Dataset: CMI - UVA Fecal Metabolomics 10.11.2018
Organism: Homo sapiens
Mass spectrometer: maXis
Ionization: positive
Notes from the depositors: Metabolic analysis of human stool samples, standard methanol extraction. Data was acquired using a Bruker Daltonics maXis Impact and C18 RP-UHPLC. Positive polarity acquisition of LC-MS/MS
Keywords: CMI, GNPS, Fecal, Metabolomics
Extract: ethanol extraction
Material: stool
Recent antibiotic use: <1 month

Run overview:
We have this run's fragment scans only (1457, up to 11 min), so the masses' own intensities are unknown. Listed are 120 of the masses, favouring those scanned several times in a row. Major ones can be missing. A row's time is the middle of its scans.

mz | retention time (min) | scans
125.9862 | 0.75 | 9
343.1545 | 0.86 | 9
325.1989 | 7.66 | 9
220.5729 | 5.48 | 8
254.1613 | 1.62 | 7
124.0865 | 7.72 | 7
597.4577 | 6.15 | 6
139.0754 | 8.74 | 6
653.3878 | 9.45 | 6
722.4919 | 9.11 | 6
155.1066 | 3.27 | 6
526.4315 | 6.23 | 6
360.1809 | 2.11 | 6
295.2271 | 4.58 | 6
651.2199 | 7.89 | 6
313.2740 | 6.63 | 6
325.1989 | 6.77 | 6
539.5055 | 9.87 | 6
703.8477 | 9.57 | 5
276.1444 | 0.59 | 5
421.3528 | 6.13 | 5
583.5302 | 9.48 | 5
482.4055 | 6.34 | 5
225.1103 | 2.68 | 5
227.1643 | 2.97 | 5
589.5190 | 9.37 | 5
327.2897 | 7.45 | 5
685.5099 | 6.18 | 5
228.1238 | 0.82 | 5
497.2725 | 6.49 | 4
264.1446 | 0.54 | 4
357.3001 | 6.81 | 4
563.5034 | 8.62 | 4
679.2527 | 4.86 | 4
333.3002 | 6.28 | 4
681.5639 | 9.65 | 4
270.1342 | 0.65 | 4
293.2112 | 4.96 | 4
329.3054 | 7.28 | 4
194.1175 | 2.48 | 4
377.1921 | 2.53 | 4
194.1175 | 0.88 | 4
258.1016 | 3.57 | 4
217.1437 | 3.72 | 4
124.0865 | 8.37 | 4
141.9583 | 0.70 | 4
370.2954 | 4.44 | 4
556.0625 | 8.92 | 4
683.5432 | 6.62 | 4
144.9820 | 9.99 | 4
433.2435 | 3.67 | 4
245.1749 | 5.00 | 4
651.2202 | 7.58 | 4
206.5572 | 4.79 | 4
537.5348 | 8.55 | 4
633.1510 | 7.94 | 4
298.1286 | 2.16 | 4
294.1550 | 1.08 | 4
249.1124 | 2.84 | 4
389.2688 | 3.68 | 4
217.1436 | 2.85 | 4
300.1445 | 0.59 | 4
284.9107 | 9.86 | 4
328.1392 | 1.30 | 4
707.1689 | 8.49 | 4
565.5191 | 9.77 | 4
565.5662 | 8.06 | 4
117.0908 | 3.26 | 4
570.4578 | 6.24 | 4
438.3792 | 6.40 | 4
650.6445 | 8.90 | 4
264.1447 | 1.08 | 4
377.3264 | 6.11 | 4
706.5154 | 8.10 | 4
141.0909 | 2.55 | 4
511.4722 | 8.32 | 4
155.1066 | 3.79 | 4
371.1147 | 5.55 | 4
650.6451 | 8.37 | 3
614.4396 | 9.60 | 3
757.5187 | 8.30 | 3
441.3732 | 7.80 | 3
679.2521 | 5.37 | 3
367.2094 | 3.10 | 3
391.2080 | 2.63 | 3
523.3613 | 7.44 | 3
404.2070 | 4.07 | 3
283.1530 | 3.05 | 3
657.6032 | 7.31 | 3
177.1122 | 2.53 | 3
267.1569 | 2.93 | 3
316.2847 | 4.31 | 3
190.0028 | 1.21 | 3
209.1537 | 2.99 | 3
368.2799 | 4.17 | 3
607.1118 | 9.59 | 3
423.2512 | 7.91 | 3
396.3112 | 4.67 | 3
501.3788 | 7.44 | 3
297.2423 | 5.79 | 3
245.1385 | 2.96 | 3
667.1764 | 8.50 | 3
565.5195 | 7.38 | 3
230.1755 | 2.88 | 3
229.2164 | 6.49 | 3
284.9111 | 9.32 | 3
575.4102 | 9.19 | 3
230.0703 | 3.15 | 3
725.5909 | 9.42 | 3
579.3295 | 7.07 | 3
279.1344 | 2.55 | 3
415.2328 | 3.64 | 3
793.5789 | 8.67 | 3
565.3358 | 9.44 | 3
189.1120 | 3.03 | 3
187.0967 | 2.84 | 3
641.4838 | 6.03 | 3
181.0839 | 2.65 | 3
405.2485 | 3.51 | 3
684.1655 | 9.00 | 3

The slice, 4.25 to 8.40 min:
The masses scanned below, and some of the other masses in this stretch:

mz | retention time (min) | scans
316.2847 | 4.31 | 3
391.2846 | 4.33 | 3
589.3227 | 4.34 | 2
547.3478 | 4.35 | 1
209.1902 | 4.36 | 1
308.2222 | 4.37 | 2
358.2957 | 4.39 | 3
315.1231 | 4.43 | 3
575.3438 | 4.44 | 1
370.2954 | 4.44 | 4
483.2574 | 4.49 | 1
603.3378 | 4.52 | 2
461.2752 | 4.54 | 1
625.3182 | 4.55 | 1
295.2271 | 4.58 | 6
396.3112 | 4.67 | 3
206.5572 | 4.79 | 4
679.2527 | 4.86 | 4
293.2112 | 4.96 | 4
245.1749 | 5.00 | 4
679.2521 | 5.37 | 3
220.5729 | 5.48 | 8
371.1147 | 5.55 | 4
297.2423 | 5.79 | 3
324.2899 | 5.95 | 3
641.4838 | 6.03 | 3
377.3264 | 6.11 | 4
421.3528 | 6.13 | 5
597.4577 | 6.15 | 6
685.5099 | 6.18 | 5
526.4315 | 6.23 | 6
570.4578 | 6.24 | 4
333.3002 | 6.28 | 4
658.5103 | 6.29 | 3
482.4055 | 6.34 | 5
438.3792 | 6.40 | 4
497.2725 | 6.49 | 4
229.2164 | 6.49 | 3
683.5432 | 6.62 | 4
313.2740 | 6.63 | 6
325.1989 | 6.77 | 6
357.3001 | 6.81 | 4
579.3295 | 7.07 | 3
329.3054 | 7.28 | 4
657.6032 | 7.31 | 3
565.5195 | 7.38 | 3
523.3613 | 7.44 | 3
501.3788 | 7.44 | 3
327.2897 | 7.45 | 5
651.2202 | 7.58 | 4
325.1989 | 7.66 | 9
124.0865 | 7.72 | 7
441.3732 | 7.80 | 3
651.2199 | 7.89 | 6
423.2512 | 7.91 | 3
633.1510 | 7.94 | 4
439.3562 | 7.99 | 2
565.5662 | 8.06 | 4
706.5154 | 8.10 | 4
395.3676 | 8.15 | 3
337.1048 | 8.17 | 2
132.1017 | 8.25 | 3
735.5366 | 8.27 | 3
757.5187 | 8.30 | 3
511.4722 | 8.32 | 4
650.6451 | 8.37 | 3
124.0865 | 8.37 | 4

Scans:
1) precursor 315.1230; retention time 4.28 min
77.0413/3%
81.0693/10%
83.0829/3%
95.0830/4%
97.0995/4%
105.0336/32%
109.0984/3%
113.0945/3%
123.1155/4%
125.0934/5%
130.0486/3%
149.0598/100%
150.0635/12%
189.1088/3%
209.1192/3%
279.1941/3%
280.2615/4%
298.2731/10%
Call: Tentatively Diethylene glycol dibenzoate, O=C(OCCOCCOC(=O)c1ccccc1)c1ccccc1 or a related isomer (C18H18O5, [M+H]+). A better scan would help confirm this.
Ranked candidates for C18H18O5 [M+H]+:
0.39 Diethylene glycol dibenzoate, O=C(OCCOCCOC(=O)c1ccccc1)c1ccccc1
0.61 not listed
Annotated peaks:
81.0693: C6H9+
105.0336: C7H5O+
149.0598: C9H9O2+

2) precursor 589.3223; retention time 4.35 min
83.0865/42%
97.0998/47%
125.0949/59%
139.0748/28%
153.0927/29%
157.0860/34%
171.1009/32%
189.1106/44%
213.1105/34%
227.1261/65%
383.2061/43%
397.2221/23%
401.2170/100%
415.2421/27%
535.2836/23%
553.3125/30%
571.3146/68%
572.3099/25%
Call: Tentative composition C29H49O12+. Another ion of the same compound would help confirm this.

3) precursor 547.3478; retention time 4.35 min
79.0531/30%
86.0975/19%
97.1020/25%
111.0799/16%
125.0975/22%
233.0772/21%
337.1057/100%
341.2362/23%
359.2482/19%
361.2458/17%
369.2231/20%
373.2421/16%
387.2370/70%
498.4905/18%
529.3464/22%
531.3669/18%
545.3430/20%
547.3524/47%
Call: By mass alone: 111.0799 C7H11O+. Formula: undetermined. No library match.

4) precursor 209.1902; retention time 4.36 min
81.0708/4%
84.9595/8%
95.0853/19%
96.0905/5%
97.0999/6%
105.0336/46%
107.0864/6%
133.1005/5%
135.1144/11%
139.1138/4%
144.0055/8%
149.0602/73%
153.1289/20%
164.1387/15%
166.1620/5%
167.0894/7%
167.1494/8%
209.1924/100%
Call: By mass alone: 95.0853 C7H11+. Formula: undetermined. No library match.

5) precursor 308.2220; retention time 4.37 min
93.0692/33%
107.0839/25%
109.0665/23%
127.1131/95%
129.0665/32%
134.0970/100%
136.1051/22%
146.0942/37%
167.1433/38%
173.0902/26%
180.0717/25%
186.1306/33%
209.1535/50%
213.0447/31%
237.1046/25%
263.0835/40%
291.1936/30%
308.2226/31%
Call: Likely formula C18H29NO3 ([M+H]+, ion C18H30NO3+).

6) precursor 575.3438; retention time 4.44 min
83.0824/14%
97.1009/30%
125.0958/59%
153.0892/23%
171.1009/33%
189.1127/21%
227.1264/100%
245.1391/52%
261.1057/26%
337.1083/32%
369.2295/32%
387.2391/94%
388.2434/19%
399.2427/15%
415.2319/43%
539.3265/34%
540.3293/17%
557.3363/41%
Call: Tentative composition C29H51O11+. A better scan would help confirm this.

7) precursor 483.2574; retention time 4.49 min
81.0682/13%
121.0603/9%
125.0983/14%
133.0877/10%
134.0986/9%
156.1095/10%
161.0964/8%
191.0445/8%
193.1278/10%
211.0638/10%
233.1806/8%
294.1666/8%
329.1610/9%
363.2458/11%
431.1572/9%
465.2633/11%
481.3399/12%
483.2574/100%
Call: Composition C23H40NaO9+; not identified further. Another ion of the same compound would help confirm this.

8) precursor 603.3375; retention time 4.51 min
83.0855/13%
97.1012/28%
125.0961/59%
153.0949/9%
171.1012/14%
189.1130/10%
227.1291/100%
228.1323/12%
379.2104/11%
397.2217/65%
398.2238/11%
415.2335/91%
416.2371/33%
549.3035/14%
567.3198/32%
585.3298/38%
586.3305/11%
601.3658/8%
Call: Tentative composition C30H51O12+. A better scan would help confirm this.
Annotated peaks:
83.0855: C6H11+
97.1012: C7H13+
125.0961: C8H13O+
171.1012: C9H15O3+
379.2104: C21H31O6+
397.2217: C21H33O7+
415.2335: C21H35O8+

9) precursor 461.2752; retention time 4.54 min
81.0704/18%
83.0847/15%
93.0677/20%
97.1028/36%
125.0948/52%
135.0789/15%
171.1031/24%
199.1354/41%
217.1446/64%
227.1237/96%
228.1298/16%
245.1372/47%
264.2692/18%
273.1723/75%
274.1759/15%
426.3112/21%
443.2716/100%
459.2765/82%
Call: Composition C23H41O9+; not identified further. A better scan would help confirm this. Some main peaks are unassigned, so the spectrum may be mixed.

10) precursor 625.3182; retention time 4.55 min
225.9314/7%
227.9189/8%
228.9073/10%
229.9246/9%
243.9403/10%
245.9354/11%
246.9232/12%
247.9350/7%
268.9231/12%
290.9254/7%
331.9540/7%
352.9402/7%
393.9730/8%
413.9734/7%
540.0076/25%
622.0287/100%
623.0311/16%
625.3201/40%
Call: Tentative composition C30H50NaO12+. Another ion of the same compound would help confirm this. Some main peaks are unassigned, so the spectrum may be mixed.

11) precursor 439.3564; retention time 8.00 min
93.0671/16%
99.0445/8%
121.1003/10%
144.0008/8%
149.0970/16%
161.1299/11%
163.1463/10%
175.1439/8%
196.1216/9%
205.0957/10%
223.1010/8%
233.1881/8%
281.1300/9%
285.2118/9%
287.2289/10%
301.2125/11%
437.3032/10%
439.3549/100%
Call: Composition C30H47O2+; not identified further. A better scan would help confirm this.

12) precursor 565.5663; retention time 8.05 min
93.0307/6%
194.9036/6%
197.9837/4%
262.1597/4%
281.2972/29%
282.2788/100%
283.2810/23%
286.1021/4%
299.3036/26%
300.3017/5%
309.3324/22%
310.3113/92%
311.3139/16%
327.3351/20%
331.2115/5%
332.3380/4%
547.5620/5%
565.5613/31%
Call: Composition C36H73N2O2+; not identified further. A better scan would help confirm this.

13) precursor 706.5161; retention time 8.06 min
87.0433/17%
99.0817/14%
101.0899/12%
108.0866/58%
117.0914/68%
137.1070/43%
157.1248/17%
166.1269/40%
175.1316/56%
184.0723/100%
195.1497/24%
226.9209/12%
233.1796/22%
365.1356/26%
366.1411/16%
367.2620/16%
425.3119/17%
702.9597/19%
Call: By mass alone: 137.1070 C8H13N2+, 117.0914 C6H13O2+. Formula: undetermined. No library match.

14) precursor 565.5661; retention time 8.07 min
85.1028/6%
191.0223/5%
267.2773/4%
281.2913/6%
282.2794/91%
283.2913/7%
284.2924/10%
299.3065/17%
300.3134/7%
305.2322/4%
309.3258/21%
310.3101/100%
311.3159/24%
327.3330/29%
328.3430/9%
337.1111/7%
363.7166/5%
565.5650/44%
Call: Likely N-[2-(hexadecanoylamino)ethyl]octadecanamide, CCCCCCCCCCCCCCCCCC(=O)NCCNC(=O)CCCCCCCCCCCCCCC or a close isomer (C36H72N2O2, [M+H]+). Class: Fatty Acyls. A better scan would help confirm this.
Annotated peaks:
282.2794: C18H36NO+
309.3258: C20H41N2+
310.3101: C20H40NO+
565.5650: C36H73N2O2+ (precursor)

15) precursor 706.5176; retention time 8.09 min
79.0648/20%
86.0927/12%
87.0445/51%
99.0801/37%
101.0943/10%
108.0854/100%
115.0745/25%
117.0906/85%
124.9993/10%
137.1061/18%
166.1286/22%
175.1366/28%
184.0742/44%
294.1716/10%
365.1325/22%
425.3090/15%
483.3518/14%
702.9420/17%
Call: By mass alone: 117.0906 C6H13O2+, 99.0801 C6H11O+. Formula: undetermined. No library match.

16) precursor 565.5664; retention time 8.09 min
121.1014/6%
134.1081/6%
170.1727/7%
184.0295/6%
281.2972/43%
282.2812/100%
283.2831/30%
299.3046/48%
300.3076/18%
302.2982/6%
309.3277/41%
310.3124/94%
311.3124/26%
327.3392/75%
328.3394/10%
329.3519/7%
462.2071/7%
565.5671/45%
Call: Composition C36H73N2O2+; not identified further. A better scan would help confirm this.

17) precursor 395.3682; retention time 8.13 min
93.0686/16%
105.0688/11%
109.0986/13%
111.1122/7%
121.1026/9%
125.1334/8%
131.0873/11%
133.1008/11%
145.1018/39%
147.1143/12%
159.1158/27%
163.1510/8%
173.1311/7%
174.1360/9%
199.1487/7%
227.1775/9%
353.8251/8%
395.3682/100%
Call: Tentative composition C29H47+. A better scan would help confirm this.

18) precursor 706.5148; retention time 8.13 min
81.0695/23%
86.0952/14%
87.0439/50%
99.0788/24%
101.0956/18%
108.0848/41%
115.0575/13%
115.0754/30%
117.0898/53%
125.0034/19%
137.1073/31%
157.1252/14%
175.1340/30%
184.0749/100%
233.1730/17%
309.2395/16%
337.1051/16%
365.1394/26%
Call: By mass alone: 137.1073 C8H13N2+, 115.0754 C6H11O2+, 101.0956 C6H13O+, 87.0439 C4H7O2+, 81.0695 C6H9+. Formula: undetermined. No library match.

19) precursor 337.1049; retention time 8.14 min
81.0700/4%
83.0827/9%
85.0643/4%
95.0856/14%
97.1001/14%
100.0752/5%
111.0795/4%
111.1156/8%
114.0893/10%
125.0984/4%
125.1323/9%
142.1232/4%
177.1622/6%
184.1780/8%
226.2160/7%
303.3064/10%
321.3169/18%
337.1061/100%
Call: Tentative composition C18H18NaO5+. A better scan would help confirm this.

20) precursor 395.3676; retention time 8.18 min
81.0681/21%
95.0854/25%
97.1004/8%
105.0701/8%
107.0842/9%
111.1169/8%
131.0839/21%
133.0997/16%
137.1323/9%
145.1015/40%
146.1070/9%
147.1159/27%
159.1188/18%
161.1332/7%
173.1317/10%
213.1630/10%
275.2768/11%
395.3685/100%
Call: Likely formula C29H50O2 ([M+H-2H2O]+, ion C29H47+). Class: Steroids and steroid derivatives.
Annotated peaks:
95.0854: C7H11+
97.1004: C7H13+
105.0701: C8H9+
111.1169: C8H15+
137.1323: C10H17+
145.1015: C11H13+
147.1159: C11H15+
161.1332: C12H17+
173.1317: C13H17+
213.1630: C16H21+
395.3685: C29H47+ (precursor)

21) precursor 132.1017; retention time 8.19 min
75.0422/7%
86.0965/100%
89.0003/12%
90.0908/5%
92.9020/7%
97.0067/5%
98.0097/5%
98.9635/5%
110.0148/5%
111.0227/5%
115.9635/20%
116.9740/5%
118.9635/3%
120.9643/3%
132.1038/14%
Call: Tentatively Leucine, CC(C)CC(N)C(=O)O or a related isomer (C6H13NO2, [M+H]+). Class: Carboxylic acids and derivatives.
Annotated peaks:
86.0965: C5H12N+ (loss of CH2O2)
90.0908: C4H12NO+ (loss of C2H2O)

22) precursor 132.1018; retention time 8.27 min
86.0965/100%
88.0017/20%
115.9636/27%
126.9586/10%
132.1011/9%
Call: Likely formula C6H13NO2 ([M+H]+, ion C6H14NO2+).
Annotated peaks:
86.0965: C5H12N+ (loss of CH2O2)
132.1011: C6H14NO2+ (precursor)

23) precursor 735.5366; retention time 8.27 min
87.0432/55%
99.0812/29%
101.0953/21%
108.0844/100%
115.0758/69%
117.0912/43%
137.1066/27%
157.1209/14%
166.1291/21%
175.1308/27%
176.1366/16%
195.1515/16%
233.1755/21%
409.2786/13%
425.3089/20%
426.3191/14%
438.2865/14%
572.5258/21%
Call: By mass alone: 117.0912 C6H13O2+. Formula: undetermined. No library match.

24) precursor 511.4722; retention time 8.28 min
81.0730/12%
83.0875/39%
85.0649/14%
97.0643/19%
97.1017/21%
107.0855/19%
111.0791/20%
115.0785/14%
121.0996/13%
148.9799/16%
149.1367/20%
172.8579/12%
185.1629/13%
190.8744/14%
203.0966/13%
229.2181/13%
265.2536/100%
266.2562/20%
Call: Composition C32H63O4+; not identified further. Some main peaks are unassigned, so the spectrum may be mixed.

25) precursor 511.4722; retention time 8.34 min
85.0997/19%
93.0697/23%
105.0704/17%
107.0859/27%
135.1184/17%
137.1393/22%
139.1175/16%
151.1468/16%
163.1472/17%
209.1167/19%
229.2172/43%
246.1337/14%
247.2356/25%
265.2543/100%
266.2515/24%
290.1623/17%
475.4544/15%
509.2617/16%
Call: Tentative composition C32H63O4+.

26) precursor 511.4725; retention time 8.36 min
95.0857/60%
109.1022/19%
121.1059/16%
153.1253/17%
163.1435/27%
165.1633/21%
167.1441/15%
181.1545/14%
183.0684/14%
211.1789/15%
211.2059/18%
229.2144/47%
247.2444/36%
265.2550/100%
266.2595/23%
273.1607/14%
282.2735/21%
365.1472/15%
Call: Composition C32H63O4+; not identified further.

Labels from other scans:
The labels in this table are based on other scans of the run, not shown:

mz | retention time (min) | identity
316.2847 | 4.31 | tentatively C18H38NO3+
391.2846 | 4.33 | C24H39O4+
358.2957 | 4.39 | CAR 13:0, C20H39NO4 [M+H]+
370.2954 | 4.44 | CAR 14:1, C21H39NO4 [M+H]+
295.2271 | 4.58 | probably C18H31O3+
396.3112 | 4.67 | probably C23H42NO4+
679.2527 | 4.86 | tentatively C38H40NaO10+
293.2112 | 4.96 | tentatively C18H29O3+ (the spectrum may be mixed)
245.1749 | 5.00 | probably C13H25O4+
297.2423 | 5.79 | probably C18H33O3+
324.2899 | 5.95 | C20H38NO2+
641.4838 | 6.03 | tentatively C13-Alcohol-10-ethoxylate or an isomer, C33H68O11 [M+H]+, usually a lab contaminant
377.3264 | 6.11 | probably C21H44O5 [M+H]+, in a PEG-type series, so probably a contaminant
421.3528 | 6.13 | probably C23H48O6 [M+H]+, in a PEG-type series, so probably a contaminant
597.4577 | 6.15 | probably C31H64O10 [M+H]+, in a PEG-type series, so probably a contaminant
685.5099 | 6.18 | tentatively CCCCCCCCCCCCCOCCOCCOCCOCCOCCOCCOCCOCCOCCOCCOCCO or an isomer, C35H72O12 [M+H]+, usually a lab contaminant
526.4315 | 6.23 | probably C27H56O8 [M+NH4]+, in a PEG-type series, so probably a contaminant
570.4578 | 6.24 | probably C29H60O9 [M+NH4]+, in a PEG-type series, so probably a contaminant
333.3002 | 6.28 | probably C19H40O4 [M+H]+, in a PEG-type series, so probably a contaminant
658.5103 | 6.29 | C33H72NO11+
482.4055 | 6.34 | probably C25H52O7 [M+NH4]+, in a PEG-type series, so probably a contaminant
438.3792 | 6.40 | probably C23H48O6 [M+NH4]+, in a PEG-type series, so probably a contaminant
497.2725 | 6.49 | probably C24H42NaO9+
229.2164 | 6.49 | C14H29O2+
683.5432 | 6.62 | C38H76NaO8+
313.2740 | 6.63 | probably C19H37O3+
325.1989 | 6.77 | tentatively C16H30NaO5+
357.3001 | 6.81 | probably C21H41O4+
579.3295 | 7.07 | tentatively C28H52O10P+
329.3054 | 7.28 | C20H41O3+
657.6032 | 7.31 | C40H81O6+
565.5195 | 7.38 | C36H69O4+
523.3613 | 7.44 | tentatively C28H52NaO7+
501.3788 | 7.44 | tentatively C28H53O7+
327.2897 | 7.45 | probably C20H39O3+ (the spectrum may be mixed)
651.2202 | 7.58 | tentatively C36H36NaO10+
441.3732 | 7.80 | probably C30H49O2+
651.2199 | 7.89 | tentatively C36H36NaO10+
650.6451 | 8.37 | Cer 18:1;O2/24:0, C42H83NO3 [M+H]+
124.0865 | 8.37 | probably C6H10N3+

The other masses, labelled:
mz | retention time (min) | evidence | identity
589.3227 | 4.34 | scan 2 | tentatively C29H49O12+
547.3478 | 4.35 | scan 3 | unknown
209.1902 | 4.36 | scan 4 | unknown
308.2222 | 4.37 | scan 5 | probably C18H29NO3 [M+H]+
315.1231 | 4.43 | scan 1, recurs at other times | tentatively Diethylene glycol dibenzoate or an isomer, C18H18O5 [M+H]+, usually a lab contaminant (perhaps background, or a peak's tail)
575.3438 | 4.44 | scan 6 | tentatively C29H51O11+
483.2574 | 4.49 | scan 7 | probably C23H40NaO9+
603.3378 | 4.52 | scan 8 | tentatively C30H51O12+
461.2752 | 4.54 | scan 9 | probably C23H41O9+ (the spectrum may be mixed)
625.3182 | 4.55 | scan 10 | tentatively C30H50NaO12+ (the spectrum may be mixed)
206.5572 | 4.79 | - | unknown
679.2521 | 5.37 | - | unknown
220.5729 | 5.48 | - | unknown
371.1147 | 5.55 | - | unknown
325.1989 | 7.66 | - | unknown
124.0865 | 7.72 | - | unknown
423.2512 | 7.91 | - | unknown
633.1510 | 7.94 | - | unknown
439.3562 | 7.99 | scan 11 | probably C30H47O2+
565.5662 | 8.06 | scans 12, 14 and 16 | likely N-[2-(hexadecanoylamino)ethyl]octadecanamide or an isomer, C36H72N2O2 [M+H]+, usually a lab contaminant
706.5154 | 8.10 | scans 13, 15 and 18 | unknown
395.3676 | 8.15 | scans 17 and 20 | probably C29H50O2 [M+H-2H2O]+
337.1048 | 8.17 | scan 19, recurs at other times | tentatively C18H18NaO5+ (perhaps background, or a peak's tail)
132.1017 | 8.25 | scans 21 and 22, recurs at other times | tentatively Leucine or an isomer, C6H13NO2 [M+H]+ (perhaps background, or a peak's tail)
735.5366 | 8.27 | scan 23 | unknown
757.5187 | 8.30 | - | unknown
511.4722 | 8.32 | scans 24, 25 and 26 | probably C32H63O4+ (the spectrum may be mixed)